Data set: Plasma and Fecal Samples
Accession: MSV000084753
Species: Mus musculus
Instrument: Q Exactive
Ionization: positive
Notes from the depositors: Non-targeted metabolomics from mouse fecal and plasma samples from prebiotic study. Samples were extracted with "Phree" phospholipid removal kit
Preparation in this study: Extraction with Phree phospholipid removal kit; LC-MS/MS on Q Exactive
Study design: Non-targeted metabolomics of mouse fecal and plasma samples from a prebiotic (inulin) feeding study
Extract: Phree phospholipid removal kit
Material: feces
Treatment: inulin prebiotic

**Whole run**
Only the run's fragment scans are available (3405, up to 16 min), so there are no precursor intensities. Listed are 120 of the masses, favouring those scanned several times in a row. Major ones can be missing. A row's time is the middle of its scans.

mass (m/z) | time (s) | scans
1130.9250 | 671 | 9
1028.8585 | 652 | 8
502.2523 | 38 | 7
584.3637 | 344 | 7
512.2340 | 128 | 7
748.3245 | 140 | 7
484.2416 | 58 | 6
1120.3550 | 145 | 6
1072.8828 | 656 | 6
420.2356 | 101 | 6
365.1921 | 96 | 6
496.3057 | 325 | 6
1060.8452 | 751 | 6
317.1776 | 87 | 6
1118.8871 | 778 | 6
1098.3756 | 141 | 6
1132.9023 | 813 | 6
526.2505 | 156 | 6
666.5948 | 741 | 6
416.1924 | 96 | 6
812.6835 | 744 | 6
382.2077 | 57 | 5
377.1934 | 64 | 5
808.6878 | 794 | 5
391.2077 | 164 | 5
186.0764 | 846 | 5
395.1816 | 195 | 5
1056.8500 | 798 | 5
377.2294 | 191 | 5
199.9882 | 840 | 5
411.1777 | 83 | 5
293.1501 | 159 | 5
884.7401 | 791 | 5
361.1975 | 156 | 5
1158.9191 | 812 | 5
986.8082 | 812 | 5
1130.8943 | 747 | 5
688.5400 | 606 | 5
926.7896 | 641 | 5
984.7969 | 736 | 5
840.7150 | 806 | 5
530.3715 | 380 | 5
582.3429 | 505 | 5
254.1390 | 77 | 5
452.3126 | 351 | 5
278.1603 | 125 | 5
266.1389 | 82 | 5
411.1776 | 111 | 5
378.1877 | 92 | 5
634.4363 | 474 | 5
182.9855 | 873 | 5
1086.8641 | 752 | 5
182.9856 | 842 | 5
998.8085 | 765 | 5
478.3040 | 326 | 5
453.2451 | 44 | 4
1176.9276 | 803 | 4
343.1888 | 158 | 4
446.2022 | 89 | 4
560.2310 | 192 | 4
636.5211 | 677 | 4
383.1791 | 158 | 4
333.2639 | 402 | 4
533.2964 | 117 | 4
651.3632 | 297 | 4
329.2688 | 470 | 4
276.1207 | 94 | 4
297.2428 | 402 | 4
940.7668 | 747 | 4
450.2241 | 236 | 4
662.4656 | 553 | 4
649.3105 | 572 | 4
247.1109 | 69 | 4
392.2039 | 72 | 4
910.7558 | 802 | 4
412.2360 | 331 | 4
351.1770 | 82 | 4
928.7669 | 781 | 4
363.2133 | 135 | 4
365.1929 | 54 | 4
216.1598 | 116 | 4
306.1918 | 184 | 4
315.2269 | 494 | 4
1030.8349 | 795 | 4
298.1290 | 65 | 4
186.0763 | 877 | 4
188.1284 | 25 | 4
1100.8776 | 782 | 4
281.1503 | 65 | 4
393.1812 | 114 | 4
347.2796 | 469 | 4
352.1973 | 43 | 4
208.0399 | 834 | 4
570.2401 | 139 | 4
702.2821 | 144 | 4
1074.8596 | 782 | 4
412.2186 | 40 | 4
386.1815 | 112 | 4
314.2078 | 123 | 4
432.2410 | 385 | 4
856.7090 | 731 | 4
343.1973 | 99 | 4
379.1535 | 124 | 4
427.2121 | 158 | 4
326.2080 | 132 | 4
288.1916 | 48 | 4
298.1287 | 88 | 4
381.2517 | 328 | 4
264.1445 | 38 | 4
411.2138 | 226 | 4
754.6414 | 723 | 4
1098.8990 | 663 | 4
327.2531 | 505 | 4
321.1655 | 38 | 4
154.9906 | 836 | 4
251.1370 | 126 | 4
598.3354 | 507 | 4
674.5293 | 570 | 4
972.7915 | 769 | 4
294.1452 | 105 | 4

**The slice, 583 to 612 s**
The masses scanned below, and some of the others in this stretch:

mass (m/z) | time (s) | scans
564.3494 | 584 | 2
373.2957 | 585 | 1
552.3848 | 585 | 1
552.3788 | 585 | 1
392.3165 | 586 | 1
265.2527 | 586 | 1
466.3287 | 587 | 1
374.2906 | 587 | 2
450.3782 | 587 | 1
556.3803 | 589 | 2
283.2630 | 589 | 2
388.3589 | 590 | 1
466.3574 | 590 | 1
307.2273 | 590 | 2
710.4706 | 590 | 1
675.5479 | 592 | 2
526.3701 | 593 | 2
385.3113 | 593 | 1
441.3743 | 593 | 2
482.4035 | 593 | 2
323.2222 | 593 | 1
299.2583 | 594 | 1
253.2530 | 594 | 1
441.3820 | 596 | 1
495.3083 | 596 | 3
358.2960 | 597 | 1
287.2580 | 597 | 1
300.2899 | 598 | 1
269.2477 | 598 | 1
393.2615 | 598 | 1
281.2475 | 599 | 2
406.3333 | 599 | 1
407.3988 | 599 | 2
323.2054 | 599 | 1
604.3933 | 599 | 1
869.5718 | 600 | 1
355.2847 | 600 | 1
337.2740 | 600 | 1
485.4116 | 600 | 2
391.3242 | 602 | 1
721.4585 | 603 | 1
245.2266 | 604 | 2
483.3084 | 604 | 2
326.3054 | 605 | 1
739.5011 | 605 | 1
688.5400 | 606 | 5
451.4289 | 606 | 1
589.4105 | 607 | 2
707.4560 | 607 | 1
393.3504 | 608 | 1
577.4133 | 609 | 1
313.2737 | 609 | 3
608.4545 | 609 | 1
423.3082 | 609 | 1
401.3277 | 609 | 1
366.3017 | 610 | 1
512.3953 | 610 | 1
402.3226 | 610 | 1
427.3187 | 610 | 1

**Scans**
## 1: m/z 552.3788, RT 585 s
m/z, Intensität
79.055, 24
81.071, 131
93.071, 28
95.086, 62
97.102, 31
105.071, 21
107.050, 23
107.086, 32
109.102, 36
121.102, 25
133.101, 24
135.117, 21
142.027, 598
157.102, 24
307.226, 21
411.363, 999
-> Level 3: related to the [M+H]+ ion of a known compound, CCC(CCC(C)C1CCC2C3CC=C4CC(OP(=O)(O)OCCN)CCC4(C)C3CCC12C)C(C)C, with +O -H2 (+13.9793 Da). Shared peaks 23, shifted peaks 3. Formula C31H54NO5P, [M+H]+. The scaffold is a hypothesis.
Peaks: m/z 79.055 C6H7+ | m/z 81.071 C6H9+ | m/z 93.071 C7H9+ | m/z 95.086 C7H11+ | m/z 97.102 C7H13+ | m/z 105.071 C8H9+ | m/z 107.050 C7H7O+ | m/z 107.086 C8H11+ | m/z 109.102 C8H13+ | m/z 121.102 C9H13+ | m/z 133.101 C10H13+ | m/z 135.117 C10H15+ | m/z 142.027 C2H9NO4P+ | m/z 411.363 C29H47O+

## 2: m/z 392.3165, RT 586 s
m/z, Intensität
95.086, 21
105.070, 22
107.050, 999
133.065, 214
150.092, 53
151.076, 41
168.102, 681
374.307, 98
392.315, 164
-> Ion C24H42NO3+, likely [M+H]+ of C24H41NO3; structure open.
Peaks: m/z 107.050 C7H7O+ | m/z 133.065 C9H9O+ | m/z 150.092 C9H12NO+ | m/z 151.076 C9H11O2+ | m/z 168.102 C9H14NO2+ | m/z 374.307 C24H40NO2+ | m/z 392.315 C24H42NO3+ (precursor)
Ranked candidates for C24H41NO3 [M+H]+: CCCCCCCCCCCCCCC(=O)NC(CO)Cc1ccc(O)cc1 (in silico) 0.16 | none of these 0.84

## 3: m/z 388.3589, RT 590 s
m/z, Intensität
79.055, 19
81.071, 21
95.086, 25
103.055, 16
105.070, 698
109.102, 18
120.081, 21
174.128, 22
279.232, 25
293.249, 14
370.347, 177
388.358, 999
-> Ion C26H46NO+, likely [M+H]+ of C26H45NO; structure open.
Peaks: m/z 105.070 C8H9+ | m/z 370.347 C26H44N+ | m/z 388.358 C26H46NO+ (precursor)

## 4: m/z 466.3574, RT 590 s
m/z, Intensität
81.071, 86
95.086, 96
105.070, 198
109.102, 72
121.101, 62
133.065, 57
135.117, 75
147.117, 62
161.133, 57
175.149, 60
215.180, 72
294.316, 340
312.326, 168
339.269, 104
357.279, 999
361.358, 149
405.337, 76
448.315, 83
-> Low-mass fragments fit 161.133 C12H17+, 147.117 C11H15+, 135.117 C10H15+, 121.101 C9H13+, 109.102 C8H13+, 105.070 C8H9+, 95.086 C7H11+, 81.071 C6H9+.

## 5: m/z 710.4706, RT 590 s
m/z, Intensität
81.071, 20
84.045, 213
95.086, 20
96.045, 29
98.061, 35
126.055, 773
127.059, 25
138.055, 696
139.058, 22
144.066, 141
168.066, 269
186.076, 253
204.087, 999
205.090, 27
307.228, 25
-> Low-mass fragments fit 144.066 C6H10NO3+, 138.055 C7H8NO2+, 126.055 C6H8NO2+, 84.045 C4H6NO+. Often a marker: 84.045 (glutamate or glutamine fragment); isomers are possible.

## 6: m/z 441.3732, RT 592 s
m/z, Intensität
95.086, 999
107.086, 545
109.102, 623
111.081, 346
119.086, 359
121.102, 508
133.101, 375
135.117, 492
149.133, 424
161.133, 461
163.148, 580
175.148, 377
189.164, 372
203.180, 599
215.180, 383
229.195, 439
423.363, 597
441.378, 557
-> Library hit: Soyaspongenol C; C30H48O2; [M+H]+; CC1(C)C=CC2(C)CCC3(C)C(=CCC4C5(C)CCC(O)C(C)(CO)C5CCC43C)C2C1. Isomers are not excluded. Class: Prenol lipids.
Peaks: m/z 95.086 C7H11+ | m/z 107.086 C8H11+ | m/z 109.102 C8H13+ | m/z 111.081 C7H11O+ | m/z 119.086 C9H11+ | m/z 121.102 C9H13+ | m/z 133.101 C10H13+ | m/z 135.117 C10H15+ | m/z 149.133 C11H17+ | m/z 161.133 C12H17+ | m/z 163.148 C12H19+ | m/z 175.148 C13H19+ | m/z 189.164 C14H21+ | m/z 203.180 C15H23+ | m/z 215.180 C16H23+ | m/z 229.195 C17H25+ | m/z 423.363 C30H47O+ | m/z 441.378 C30H49O2+ (precursor)

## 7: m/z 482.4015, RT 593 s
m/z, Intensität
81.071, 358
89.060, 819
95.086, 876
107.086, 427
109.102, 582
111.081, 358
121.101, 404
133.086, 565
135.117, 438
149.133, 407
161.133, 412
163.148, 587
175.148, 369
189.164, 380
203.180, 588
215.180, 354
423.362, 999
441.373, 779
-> Low-mass fragments fit 163.148 C12H19+, 161.133 C12H17+, 149.133 C11H17+, 135.117 C10H15+, 133.086 C6H13O3+, 121.101 C9H13+, 111.081 C7H11O+, 109.102 C8H13+, 107.086 C8H11+, 95.086 C7H11+, 89.060 C4H9O2+, 81.071 C6H9+. Often a marker: 133.086 (polyethylene glycol unit), 89.060 (polyethylene glycol unit); isomers are possible.

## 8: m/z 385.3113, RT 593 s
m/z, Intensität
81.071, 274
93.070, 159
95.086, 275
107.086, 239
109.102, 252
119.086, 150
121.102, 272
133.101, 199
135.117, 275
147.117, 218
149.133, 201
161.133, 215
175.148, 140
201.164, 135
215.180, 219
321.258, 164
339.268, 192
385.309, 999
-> Composition C26H41O2+; not identified further. Likely class: Steroids and steroid derivatives.
Peaks: m/z 81.071 C6H9+ | m/z 93.070 C7H9+ | m/z 95.086 C7H11+ | m/z 107.086 C8H11+ | m/z 109.102 C8H13+ | m/z 119.086 C9H11+ | m/z 121.102 C9H13+ | m/z 133.101 C10H13+ | m/z 135.117 C10H15+ | m/z 147.117 C11H15+ | m/z 149.133 C11H17+ | m/z 161.133 C12H17+ | m/z 175.148 C13H19+ | m/z 201.164 C15H21+ | m/z 215.180 C16H23+ | m/z 321.258 C24H33+ | m/z 339.268 C24H35O+ | m/z 385.309 C26H41O2+ (precursor)

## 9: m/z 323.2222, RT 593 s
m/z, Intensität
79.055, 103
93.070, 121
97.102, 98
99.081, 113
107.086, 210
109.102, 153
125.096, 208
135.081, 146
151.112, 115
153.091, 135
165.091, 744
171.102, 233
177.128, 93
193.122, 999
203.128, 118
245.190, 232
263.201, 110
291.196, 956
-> Ion C19H31O4+, likely [M+H]+ of C19H30O4; structure open.
Peaks: m/z 79.055 C6H7+ | m/z 93.070 C7H9+ | m/z 97.102 C7H13+ | m/z 99.081 C6H11O+ | m/z 107.086 C8H11+ | m/z 109.102 C8H13+ | m/z 125.096 C8H13O+ | m/z 135.081 C9H11O+ | m/z 151.112 C10H15O+ | m/z 153.091 C9H13O2+ | m/z 165.091 C10H13O2+ | m/z 171.102 C9H15O3+ | m/z 177.128 C12H17O+ | m/z 193.122 C12H17O2+ | m/z 203.128 C10H19O4+ | m/z 245.190 C17H25O+ | m/z 263.201 C17H27O2+ | m/z 291.196 C18H27O3+

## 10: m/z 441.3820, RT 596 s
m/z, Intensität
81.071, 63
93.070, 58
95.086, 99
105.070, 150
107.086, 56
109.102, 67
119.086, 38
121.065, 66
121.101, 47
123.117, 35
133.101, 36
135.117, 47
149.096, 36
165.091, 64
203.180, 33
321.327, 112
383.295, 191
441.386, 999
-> Low-mass fragments fit 149.096 C10H13O+, 135.117 C10H15+, 133.101 C10H13+, 123.117 C9H15+, 121.101 C9H13+, 121.065 C8H9O+, 119.086 C9H11+, 109.102 C8H13+, 107.086 C8H11+, 105.070 C8H9+, 95.086 C7H11+, 93.070 C7H9+, 81.071 C6H9+.

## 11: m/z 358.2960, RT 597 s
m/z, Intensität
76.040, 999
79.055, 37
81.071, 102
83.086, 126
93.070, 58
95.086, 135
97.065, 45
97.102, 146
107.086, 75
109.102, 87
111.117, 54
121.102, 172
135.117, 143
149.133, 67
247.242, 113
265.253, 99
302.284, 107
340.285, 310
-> Composition C20H40NO4+; not identified further. Likely class: Carboxylic acids and derivatives.
Peaks: m/z 76.040 C2H6NO2+ | m/z 81.071 C6H9+ | m/z 83.086 C6H11+ | m/z 93.070 C7H9+ | m/z 95.086 C7H11+ | m/z 97.065 C6H9O+ | m/z 97.102 C7H13+ | m/z 107.086 C8H11+ | m/z 109.102 C8H13+ | m/z 111.117 C8H15+ | m/z 121.102 C9H13+ | m/z 135.117 C10H15+ | m/z 149.133 C11H17+ | m/z 247.242 C18H31+ | m/z 265.253 C18H33O+ | m/z 340.285 C20H38NO3+

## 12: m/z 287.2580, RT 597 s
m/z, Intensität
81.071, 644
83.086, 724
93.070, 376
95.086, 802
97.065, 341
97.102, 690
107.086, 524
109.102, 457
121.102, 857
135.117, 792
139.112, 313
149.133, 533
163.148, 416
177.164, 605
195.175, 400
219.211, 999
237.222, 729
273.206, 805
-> Ion C17H35O3+, likely [M+H]+ of C17H34O3; structure open.
Peaks: m/z 81.071 C6H9+ | m/z 83.086 C6H11+ | m/z 93.070 C7H9+ | m/z 95.086 C7H11+ | m/z 97.065 C6H9O+ | m/z 97.102 C7H13+ | m/z 107.086 C8H11+ | m/z 109.102 C8H13+ | m/z 121.102 C9H13+ | m/z 135.117 C10H15+ | m/z 139.112 C9H15O+ | m/z 149.133 C11H17+ | m/z 219.211 C16H27+ | m/z 237.222 C16H29O+
Ranked candidates for C17H34O3 [M+H]+: methyl 10-hydroxyhexadecanoate, CCCCCCC(O)CCCCCCCCC(=O)OC 0.05 | methyl 9-hydroxyhexadecanoate, CCCCCCCC(O)CCCCCCCC(=O)OC 0.05 | Methyl 16-hydroxyhexadecanoate, COC(=O)CCCCCCCCCCCCCCCO 0.04 | methyl 8-hydroxyhexadecanoate, CCCCCCCCC(O)CCCCCCC(=O)OC 0.03 | methyl 7-hydroxyhexadecanoate, CCCCCCCCCC(O)CCCCCC(=O)OC 0.03 | none of these 0.80

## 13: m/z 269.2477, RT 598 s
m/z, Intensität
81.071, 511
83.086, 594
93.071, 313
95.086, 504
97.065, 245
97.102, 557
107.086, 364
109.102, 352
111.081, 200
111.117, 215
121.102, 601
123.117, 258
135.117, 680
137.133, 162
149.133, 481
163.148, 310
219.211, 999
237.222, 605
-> Appears at about the same time as scan 12, and together they fit one molecule, C17H34O3, as [M+H]+ there and [M+H-H2O]+ here. So this ion is probably C17H33O2+.
Peaks: m/z 81.071 C6H9+ | m/z 83.086 C6H11+ | m/z 93.071 C7H9+ | m/z 95.086 C7H11+ | m/z 97.065 C6H9O+ | m/z 97.102 C7H13+ | m/z 107.086 C8H11+ | m/z 109.102 C8H13+ | m/z 111.081 C7H11O+ | m/z 111.117 C8H15+ | m/z 121.102 C9H13+ | m/z 123.117 C9H15+ | m/z 135.117 C10H15+ | m/z 137.133 C10H17+ | m/z 219.211 C16H27+ | m/z 237.222 C16H29O+

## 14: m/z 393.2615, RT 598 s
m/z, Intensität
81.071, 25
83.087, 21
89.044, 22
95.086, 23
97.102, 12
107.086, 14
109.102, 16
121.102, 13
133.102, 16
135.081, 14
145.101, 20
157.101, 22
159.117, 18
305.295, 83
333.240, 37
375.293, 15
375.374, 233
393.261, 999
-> Composition C21H38NaO5+; not identified further. Another ion of the same compound would help confirm this.

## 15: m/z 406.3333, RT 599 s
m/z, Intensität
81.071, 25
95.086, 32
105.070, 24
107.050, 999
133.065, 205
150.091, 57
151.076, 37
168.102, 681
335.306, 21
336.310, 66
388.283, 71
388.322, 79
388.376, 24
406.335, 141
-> Ion C25H44NO3+, likely [M+H]+ of C25H43NO3; structure open. Likely class: Benzene and substituted derivatives.
Peaks: m/z 107.050 C7H7O+ | m/z 133.065 C9H9O+ | m/z 150.091 C9H12NO+ | m/z 168.102 C9H14NO2+ | m/z 388.322 C25H42NO2+ | m/z 406.335 C25H44NO3+ (precursor)
Ranked candidates for C25H43NO3 [M+H]+: CCCCCCCCCCCCCCCC(=O)NC(CO)Cc1ccc(O)cc1 (in silico) 0.17 | none of these 0.83

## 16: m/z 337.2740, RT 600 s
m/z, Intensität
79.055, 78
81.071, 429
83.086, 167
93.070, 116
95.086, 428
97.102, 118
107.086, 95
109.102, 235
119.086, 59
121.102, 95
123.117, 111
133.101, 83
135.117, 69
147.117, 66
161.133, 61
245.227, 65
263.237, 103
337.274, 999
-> Composition C21H37O3+; not identified further.
Peaks: m/z 79.055 C6H7+ | m/z 81.071 C6H9+ | m/z 83.086 C6H11+ | m/z 93.070 C7H9+ | m/z 95.086 C7H11+ | m/z 97.102 C7H13+ | m/z 107.086 C8H11+ | m/z 109.102 C8H13+ | m/z 119.086 C9H11+ | m/z 121.102 C9H13+ | m/z 123.117 C9H15+ | m/z 133.101 C10H13+ | m/z 135.117 C10H15+ | m/z 147.117 C11H15+ | m/z 161.133 C12H17+ | m/z 245.227 C18H29+ | m/z 263.237 C18H31O+ | m/z 337.274 C21H37O3+ (precursor)

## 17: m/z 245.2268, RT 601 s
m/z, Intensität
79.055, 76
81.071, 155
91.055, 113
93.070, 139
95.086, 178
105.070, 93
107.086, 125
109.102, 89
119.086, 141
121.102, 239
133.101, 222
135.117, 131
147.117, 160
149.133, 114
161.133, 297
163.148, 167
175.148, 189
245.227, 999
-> Formula only (level 4): ion C18H29+; adduct uncertain.
Peaks: m/z 79.055 C6H7+ | m/z 81.071 C6H9+ | m/z 91.055 C7H7+ | m/z 93.070 C7H9+ | m/z 95.086 C7H11+ | m/z 105.070 C8H9+ | m/z 107.086 C8H11+ | m/z 109.102 C8H13+ | m/z 119.086 C9H11+ | m/z 121.102 C9H13+ | m/z 133.101 C10H13+ | m/z 135.117 C10H15+ | m/z 147.117 C11H15+ | m/z 149.133 C11H17+ | m/z 161.133 C12H17+ | m/z 163.148 C12H19+ | m/z 175.148 C13H19+ | m/z 245.227 C18H29+ (precursor)

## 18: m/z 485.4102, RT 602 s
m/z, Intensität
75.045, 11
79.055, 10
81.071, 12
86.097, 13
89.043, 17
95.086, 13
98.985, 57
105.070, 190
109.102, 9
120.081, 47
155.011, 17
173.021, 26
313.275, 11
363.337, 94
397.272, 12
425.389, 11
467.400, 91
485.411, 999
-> Best ion formula, uncertain: C31H53N2O2+.
Peaks: m/z 75.045 C3H7O2+ | m/z 79.055 C6H7+ | m/z 81.071 C6H9+ | m/z 86.097 C5H12N+ | m/z 95.086 C7H11+ | m/z 105.070 C8H9+ | m/z 109.102 C8H13+ | m/z 120.081 C8H10N+ | m/z 363.337 C23H43N2O+ | m/z 425.389 C29H49N2+ | m/z 467.400 C31H51N2O+ | m/z 485.411 C31H53N2O2+ (precursor)

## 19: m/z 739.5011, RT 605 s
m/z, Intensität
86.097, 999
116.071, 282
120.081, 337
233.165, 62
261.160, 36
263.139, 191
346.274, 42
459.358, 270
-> Ion C42H67N4O7+, likely [M+H]+ of C42H66N4O7; structure open.
Peaks: m/z 86.097 C5H12N+ | m/z 116.071 C5H10NO2+ | m/z 120.081 C8H10N+ | m/z 233.165 C14H21N2O+ | m/z 263.139 C14H19N2O3+ | m/z 346.274 C22H36NO2+ | m/z 459.358 C28H47N2O3+
Ranked candidates for C42H66N4O7 [M+H]+: CCCCCC=CCC=CCCCCCCCC(=O)NC(C(=O)NC(C(=O)NC(Cc1ccccc1)C(=O)N1CCCC1C(=O)O)C(C)CC)C(C)O (in silico) 0.18 | none of these 0.82

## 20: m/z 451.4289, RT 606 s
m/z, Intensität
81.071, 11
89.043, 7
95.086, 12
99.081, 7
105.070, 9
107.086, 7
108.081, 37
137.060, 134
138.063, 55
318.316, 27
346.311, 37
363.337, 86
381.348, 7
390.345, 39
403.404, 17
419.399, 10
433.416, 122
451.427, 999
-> Low-mass fragments fit 108.081 C7H10N+, 105.070 C8H9+, 99.081 C6H11O+, 95.086 C7H11+, 81.071 C6H9+.

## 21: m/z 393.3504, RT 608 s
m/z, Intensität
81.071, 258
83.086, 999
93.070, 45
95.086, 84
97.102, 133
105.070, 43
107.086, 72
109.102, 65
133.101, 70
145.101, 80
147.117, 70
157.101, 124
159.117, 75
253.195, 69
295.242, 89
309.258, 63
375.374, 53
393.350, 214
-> Best ion formula, uncertain: C29H45+.
Peaks: m/z 81.071 C6H9+ | m/z 83.086 C6H11+ | m/z 93.070 C7H9+ | m/z 95.086 C7H11+ | m/z 97.102 C7H13+ | m/z 105.070 C8H9+ | m/z 107.086 C8H11+ | m/z 109.102 C8H13+ | m/z 133.101 C10H13+ | m/z 145.101 C11H13+ | m/z 147.117 C11H15+ | m/z 157.101 C12H13+ | m/z 159.117 C12H15+ | m/z 253.195 C19H25+ | m/z 295.242 C22H31+ | m/z 309.258 C23H33+ | m/z 393.350 C29H45+ (precursor)
Ranked candidates: 7alpha-Hydroxystigmasterol, CCC(C=CC(C)C1CCC2C3C(O)C=C4CC(O)CCC4(C)C3CCC12C)C(C)C as [M+H-2H2O]+ 0.08 | CCC(C=CC(C)C1CCC2C3C=CC4=CC=CCC4(C)C3CCC12C)C(C)C as [M+H]+ 0.05 | CCC(C=CC(C)C1CCC2C3CC=C4CC(O)CC(O)C4(C)C3CCC12C)C(C)C as [M+H-2H2O]+ 0.05 | none of these 0.82

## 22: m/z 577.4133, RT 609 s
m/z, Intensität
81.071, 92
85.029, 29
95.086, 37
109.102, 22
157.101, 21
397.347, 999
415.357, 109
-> Ion C34H57O7+, likely [M+H]+ of C34H56O7; structure open. Likely class: Steroids and steroid derivatives.
Peaks: m/z 81.071 C6H9+ | m/z 397.347 C28H45O+ | m/z 415.357 C28H47O2+
Ranked candidates for C34H56O7 [M+H]+: CC(C)C(C)CCC(C)C1CCC2C3C(=O)C=C4CC(OC5OC(CO)C(O)C(O)C5O)CCC4(C)C3CCC12C (in silico) 0.11 | CC(C)C(C)CCC(C)C1CCC2C3CC=C4CC(OC5OC(CO)C(O)C(O)C5O)CCC4(C)C3C(=O)CC12C 0.04 | none of these 0.85

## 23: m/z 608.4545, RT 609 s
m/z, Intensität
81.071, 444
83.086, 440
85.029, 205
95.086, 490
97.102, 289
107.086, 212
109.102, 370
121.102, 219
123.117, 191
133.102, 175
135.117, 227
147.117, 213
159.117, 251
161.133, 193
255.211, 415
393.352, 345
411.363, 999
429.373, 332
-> Ion C35H62NO7+, likely [M+NH4]+ of C35H58O7; structure open. Likely class: Steroids and steroid derivatives.
Peaks: m/z 81.071 C6H9+ | m/z 83.086 C6H11+ | m/z 85.029 C4H5O2+ | m/z 95.086 C7H11+ | m/z 97.102 C7H13+ | m/z 107.086 C8H11+ | m/z 109.102 C8H13+ | m/z 121.102 C9H13+ | m/z 123.117 C9H15+ | m/z 133.102 C10H13+ | m/z 135.117 C10H15+ | m/z 147.117 C11H15+ | m/z 159.117 C12H15+ | m/z 161.133 C12H17+ | m/z 255.211 C19H27+ | m/z 411.363 C29H47O+ | m/z 429.373 C29H49O2+

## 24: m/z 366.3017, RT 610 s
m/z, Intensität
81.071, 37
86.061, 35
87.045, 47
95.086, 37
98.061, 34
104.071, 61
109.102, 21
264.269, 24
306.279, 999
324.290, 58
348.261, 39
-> Ion C22H40NO3+, likely [M+H]+ of C22H39NO3; structure open. Likely class: Fatty Acyls.
Peaks: m/z 87.045 C4H7O2+ | m/z 104.071 C4H10NO2+ | m/z 306.279 C20H36NO+ | m/z 324.290 C20H38NO2+
Ranked candidates for C22H39NO3 [M+H]+: CCCCCC=CCC=CCCCCCCCC(=O)NCCOC(C)=O (in silico) 0.22 | none of these 0.78

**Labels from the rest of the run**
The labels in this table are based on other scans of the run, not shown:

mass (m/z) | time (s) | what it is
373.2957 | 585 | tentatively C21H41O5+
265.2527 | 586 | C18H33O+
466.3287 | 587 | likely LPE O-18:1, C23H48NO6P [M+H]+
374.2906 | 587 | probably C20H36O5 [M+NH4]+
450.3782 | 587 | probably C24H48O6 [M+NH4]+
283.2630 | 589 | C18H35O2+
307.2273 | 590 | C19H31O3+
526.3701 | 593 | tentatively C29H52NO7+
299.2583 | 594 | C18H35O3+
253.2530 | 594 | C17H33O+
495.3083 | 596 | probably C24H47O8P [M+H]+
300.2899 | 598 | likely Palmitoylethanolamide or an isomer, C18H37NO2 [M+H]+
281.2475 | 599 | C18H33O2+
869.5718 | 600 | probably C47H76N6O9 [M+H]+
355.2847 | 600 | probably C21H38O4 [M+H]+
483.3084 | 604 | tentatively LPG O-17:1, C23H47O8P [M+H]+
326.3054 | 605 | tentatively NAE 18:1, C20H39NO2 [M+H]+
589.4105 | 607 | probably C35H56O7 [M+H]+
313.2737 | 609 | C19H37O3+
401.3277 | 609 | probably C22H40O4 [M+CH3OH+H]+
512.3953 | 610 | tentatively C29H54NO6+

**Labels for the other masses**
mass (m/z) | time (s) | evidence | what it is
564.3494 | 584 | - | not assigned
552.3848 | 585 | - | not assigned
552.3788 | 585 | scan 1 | probably C31H54NO5P [M+H]+
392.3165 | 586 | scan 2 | probably C24H41NO3 [M+H]+
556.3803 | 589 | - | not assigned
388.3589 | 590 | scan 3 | probably C26H45NO [M+H]+
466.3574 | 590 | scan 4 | not assigned
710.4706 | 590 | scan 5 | not assigned
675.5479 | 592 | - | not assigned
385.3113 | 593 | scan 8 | C26H41O2+
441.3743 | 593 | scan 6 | putatively Soyaspongenol C, C30H48O2 [M+H]+
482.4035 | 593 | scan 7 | not assigned
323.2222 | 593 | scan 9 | probably C19H30O4 [M+H]+
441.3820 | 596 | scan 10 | not assigned
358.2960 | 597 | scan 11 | C20H40NO4+
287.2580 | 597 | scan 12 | probably C17H34O3 [M+H]+
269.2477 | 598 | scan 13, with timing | probably [M+H-H2O]+ of the molecule that gives 287.2580 (C17H34O3)
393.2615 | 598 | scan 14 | probably C21H38NaO5+
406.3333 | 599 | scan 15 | probably C25H43NO3 [M+H]+
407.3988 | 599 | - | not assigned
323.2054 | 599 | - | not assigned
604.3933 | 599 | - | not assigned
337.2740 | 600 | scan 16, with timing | probably [M+H-H2O]+ of the molecule that gives 355.2847 (C21H38O4)
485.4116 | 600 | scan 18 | tentatively C31H53N2O2+
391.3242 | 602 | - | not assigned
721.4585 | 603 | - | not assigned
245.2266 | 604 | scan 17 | C18H29+
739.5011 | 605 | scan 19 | probably C42H66N4O7 [M+H]+
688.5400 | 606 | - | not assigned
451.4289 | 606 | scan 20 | not assigned
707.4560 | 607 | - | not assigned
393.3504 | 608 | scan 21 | tentatively C29H45+
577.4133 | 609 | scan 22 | probably C34H56O7 [M+H]+
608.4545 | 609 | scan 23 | probably C35H58O7 [M+NH4]+
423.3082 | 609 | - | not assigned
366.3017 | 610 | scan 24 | probably C22H39NO3 [M+H]+
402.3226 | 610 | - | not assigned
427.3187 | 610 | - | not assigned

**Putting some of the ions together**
- At 597 s, 2 masses probably come from one molecule, C17H34O3: 287.2580 [M+H]+ and 269.2477 [M+H-H2O]+.
- At 600 s, 2 masses probably come from one molecule, C21H38O4: 355.2847 [M+H]+ and 337.2740 [M+H-H2O]+.